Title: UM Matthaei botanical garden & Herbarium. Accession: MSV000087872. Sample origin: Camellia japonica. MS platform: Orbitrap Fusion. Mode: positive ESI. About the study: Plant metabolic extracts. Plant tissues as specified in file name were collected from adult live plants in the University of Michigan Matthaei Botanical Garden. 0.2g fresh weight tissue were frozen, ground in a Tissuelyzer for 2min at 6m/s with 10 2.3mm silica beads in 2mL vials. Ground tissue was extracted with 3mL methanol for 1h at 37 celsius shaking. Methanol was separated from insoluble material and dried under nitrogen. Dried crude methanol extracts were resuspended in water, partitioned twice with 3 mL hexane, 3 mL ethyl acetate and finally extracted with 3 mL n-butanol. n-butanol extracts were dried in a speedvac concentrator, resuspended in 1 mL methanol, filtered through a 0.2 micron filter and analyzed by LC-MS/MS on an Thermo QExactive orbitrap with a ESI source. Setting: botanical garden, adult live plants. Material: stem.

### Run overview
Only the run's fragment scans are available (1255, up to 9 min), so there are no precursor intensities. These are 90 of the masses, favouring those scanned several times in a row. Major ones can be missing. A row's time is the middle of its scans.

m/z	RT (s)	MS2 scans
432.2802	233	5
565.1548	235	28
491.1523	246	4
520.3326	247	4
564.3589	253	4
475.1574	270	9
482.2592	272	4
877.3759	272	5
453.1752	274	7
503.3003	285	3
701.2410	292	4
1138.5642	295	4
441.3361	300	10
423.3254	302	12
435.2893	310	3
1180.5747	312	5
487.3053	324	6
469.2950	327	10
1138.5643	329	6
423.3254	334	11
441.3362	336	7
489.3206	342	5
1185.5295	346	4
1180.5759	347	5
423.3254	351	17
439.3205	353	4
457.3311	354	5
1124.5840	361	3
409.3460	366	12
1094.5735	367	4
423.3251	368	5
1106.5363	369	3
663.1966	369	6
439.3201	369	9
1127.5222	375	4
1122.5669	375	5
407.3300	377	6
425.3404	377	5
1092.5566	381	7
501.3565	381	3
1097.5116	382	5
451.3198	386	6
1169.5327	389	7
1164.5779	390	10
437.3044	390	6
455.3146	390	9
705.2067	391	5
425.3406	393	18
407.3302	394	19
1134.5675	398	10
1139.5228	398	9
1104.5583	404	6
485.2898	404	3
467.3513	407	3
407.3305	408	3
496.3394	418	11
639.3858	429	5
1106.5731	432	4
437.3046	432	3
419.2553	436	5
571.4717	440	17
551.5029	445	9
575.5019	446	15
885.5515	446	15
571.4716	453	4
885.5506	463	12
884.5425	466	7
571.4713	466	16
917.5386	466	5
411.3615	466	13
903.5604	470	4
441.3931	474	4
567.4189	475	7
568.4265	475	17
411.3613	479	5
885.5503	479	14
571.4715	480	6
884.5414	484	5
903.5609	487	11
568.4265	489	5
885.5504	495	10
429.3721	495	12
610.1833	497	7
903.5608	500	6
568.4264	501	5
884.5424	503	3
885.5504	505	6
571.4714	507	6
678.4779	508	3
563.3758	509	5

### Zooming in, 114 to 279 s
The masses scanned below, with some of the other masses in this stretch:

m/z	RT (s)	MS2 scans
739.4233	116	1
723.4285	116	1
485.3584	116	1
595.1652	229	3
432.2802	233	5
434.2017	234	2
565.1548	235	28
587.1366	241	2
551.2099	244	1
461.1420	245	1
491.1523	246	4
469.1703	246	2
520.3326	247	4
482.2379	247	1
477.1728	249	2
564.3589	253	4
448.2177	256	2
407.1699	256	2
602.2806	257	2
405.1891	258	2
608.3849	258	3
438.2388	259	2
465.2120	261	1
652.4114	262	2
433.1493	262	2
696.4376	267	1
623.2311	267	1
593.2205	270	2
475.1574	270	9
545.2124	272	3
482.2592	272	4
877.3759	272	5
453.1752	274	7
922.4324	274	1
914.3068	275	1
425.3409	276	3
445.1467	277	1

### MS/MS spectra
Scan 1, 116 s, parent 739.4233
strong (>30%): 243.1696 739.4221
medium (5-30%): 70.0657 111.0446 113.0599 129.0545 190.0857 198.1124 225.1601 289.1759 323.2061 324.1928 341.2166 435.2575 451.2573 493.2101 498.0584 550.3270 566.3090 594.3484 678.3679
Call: By mass alone: 113.0599 C6H9O2+, 111.0446 C6H7O2+, 70.0657 C4H8N+. Commonly read as 70.0657 (proline immonium), though other structures fit.

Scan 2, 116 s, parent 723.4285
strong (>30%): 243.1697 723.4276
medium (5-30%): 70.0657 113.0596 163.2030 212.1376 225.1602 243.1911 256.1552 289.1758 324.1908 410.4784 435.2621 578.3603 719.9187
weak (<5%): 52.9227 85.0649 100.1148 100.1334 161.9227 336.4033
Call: By mass alone: 85.0649 C5H9O+, 70.0657 C4H8N+. Commonly read as 70.0657 (proline immonium), though other structures fit.

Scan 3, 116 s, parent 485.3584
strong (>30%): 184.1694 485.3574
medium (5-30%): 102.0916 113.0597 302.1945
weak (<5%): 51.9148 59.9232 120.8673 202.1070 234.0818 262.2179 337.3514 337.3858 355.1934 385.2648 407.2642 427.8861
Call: [M+H]+ of C26H48N2O6; best candidate, uncertain: CC1(C)CC(OC(=O)CCC(=O)OC2CC(C)(C)N(CCO)C(C)(C)C2)CC(C)(C)N1CCO. A better scan would help confirm this.
Candidates for C26H48N2O6 [M+H]+, with the chance of each: CC1(C)CC(OC(=O)CCC(=O)OC2CC(C)(C)N(CCO)C(C)(C)C2)CC(C)(C)N1CCO 60% | CCON1C(C)(C)CC(OC(=O)CCC(=O)OC2CC(C)(C)N(OCC)C(C)(C)C2)CC1(C)C 4% | none of these 36%

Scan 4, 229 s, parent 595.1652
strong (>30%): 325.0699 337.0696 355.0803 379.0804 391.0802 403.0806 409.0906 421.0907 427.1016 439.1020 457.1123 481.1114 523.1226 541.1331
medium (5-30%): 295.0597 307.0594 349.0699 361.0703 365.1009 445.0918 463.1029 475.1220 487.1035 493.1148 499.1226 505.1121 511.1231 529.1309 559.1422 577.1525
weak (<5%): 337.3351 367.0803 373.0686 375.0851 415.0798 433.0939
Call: Fragments: 457.1123 C23H21O10+, 325.0699 C18H13O6+. [M+H]+ of Vicenin 2 (C27H30O15); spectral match. O=c1cc(-c2ccc(O)cc2)oc2c(C3OC(CO)C(O)C(O)C3O)c(O)c(C3OC(CO)C(O)C(O)C3O)c(O)c12. Belongs to Phenylpropanoids and polyketides / Flavonoids.

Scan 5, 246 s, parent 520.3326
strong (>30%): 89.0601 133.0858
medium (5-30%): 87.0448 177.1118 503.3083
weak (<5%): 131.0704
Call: C22H46O12, seen as [M+NH4]+. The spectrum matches undecaethylene glycol, OCCOCCOCCOCCOCCOCCOCCOCCOCCOCCOCCO (MSI level 2). Class: Organooxygen compounds.

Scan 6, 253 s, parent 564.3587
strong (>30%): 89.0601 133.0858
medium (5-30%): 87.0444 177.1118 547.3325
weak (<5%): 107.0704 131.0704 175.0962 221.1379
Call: Neutral formula C24H50O13 ([M+NH4]+); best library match dodecaethylene glycol, SMILES OCCOCCOCCOCCOCCOCCOCCOCCOCCOCCOCCOCCO. No standard was run, so an isomer is possible.

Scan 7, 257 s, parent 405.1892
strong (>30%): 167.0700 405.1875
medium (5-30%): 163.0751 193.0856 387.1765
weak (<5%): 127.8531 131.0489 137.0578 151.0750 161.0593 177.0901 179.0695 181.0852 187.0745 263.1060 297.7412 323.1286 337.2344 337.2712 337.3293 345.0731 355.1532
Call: Formula candidates: C20H30NaO7+, score 0.43.

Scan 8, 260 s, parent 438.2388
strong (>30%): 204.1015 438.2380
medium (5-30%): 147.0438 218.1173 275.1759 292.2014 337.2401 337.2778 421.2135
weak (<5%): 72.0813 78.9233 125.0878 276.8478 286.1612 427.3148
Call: Likely Dicoumaroyl Spermidine, O=C(C=Cc1ccc(O)cc1)NCCCCNCCCNC(=O)C=Cc1ccc(O)cc1 (C25H31N3O4, [M+H]+).
Candidates for C25H31N3O4 [M+H]+, with the chance of each: Dicoumaroyl Spermidine, O=C(C=Cc1ccc(O)cc1)NCCCCNCCCNC(=O)C=Cc1ccc(O)cc1 74% | O=C1CC(c2ccc(O)cc2)NCCCN(C(=O)C=Cc2ccc(O)cc2)CCCCN1 7% | none of these 19%

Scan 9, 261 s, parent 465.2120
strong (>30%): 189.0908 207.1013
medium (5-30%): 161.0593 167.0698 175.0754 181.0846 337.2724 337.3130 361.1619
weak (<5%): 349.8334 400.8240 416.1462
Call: Peaks explained: 207.1013 C12H15O3+, 189.0908 C12H13O2+, 175.0754 C11H11O2+, 167.0698 C9H11O3+, 161.0593 C10H9O2+. Tentative composition C24H33O9+.
Candidates for C24H32O9 [M+H]+, with the chance of each: COc1cc(C2Oc3c(OC)cc(CCCO)cc3C2CO)cc(OC)c1OC(CO)CO 13% | none of these 87%

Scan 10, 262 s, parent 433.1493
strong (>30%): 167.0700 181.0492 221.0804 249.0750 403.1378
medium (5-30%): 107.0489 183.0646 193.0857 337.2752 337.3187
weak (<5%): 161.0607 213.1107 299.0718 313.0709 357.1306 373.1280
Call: Peaks explained: 403.1378 C21H23O8+, 221.0804 C12H13O4+, 181.0492 C9H9O4+. Ion C22H25O9+, likely [M+H]+ of C22H24O9; structure open.
Candidates for C22H24O9 [M+H]+, with the chance of each: C=C(C(=O)c1cc(OC)c(O)c(OC)c1)C(CO)C(=O)c1cc(OC)c(O)c(OC)c1 18% | COc1cc(C2OC(=O)C3C(c4cc(OC)c(O)c(OC)c4)OCC23)cc(OC)c1O (in silico) 9% | none of these 73%

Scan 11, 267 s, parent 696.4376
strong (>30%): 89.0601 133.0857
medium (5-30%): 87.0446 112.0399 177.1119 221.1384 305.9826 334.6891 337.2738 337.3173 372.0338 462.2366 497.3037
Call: Peaks explained: 337.2738 C21H37O3+, 221.1384 C10H21O5+, 177.1119 C8H17O4+, 133.0857 C6H13O3+, 89.0601 C4H9O2+, 87.0446 C4H7O2+. Likely HO-PEG15-OH, OCCOCCOCCOCCOCCOCCOCCOCCOCCOCCOCCOCCOCCOCCOCCO (C30H62O16, [M+NH4]+). Class: Organooxygen compounds.
Candidates for C30H62O16 [M+NH4]+, with the chance of each: HO-PEG15-OH, OCCOCCOCCOCCOCCOCCOCCOCCOCCOCCOCCOCCOCCOCCOCCO 86% | none of these 14%

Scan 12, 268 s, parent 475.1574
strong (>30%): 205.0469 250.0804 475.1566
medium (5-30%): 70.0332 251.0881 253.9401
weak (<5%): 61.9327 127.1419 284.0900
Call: Ion C22H28NaO10+, likely [M+Na]+ of C22H28O10; structure open.

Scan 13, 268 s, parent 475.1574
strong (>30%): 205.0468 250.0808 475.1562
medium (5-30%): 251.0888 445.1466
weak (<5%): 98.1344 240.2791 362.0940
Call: Ion C22H28NaO10+, likely [M+Na]+ of C22H28O10; structure open.

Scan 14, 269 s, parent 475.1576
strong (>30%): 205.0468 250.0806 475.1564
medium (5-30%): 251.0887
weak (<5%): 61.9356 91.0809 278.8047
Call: Assigned product ions: 251.0887 C11H16NaO5+, 205.0468 C9H10NaO4+. Ion C22H28NaO10+, likely [M+Na]+ of C22H28O10; structure open.

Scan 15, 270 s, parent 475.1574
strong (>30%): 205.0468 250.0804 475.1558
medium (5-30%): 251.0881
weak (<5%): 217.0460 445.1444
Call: Fragment formulas: 251.0881 C11H16NaO5+, 205.0468 C9H10NaO4+. Ion C22H28NaO10+, likely [M+Na]+ of C22H28O10; structure open.

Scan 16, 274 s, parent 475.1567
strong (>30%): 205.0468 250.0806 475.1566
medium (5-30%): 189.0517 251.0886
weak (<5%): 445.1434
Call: Ion C22H28NaO10+, likely [M+Na]+ of C22H28O10; structure open.

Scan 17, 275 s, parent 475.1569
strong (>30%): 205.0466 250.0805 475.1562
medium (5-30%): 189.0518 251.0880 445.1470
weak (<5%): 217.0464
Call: Ion C22H28NaO10+, likely [M+Na]+ of C22H28O10; structure open.

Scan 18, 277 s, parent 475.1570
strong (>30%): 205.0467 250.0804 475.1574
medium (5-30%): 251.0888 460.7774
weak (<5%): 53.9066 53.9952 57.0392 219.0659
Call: Assigned product ions: 251.0888 C11H16NaO5+, 219.0659 C12H11O4+, 205.0467 C9H10NaO4+. Ion C22H28NaO10+, likely [M+Na]+ of C22H28O10; structure open.

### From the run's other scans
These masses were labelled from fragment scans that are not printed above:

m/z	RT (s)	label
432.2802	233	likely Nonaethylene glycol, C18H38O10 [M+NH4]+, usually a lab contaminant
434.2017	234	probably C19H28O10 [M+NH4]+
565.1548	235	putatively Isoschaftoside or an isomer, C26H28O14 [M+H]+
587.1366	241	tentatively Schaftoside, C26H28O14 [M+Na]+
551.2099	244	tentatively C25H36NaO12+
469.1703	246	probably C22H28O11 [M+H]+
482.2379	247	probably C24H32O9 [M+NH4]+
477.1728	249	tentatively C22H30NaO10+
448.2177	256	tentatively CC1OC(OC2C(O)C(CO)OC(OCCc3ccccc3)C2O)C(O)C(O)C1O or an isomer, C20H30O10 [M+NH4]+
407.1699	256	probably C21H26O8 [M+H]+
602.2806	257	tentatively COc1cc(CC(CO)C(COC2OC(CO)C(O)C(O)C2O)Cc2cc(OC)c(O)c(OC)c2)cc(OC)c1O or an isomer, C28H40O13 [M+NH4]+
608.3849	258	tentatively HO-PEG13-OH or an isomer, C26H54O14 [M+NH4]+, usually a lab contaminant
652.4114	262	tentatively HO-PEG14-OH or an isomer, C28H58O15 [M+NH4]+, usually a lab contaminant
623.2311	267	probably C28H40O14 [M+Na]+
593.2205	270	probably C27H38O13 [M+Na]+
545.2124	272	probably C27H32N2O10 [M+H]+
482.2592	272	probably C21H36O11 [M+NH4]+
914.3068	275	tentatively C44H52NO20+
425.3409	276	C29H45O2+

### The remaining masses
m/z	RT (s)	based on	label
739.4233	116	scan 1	unknown
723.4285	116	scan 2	unknown
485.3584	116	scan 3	tentatively CC1(C)CC(OC(=O)CCC(=O)OC2CC(C)(C)N(CCO)C(C)(C)C2)CC(C)(C)N1CCO, C26H48N2O6 [M+H]+, usually a lab contaminant
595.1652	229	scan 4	putatively Vicenin 2, C27H30O15 [M+H]+
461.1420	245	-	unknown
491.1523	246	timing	probably [M+Na]+ of the molecule that gives 469.1703 (C22H28O11)
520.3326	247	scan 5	putatively undecaethylene glycol, C22H46O12 [M+NH4]+, usually a lab contaminant
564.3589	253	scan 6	putatively dodecaethylene glycol, C24H50O13 [M+NH4]+, usually a lab contaminant
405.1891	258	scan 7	unknown
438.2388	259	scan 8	likely Dicoumaroyl Spermidine, C25H31N3O4 [M+H]+
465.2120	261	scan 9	tentatively C24H33O9+
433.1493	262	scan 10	probably C22H24O9 [M+H]+
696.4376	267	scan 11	likely HO-PEG15-OH, C30H62O16 [M+NH4]+, usually a lab contaminant
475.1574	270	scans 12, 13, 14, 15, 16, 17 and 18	probably C22H28O10 [M+Na]+
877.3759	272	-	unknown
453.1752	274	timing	probably [M+H]+ of the molecule that gives 475.1574 (C22H28O10)
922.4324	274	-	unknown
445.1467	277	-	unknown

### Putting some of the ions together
- At 246 s, 2 masses probably come from one molecule, C22H28O11: 469.1703 [M+H]+ and 491.1523 [M+Na]+.
- At 270 s, 2 masses probably come from one molecule, C22H28O10: 475.1574 [M+Na]+ and 453.1752 [M+H]+.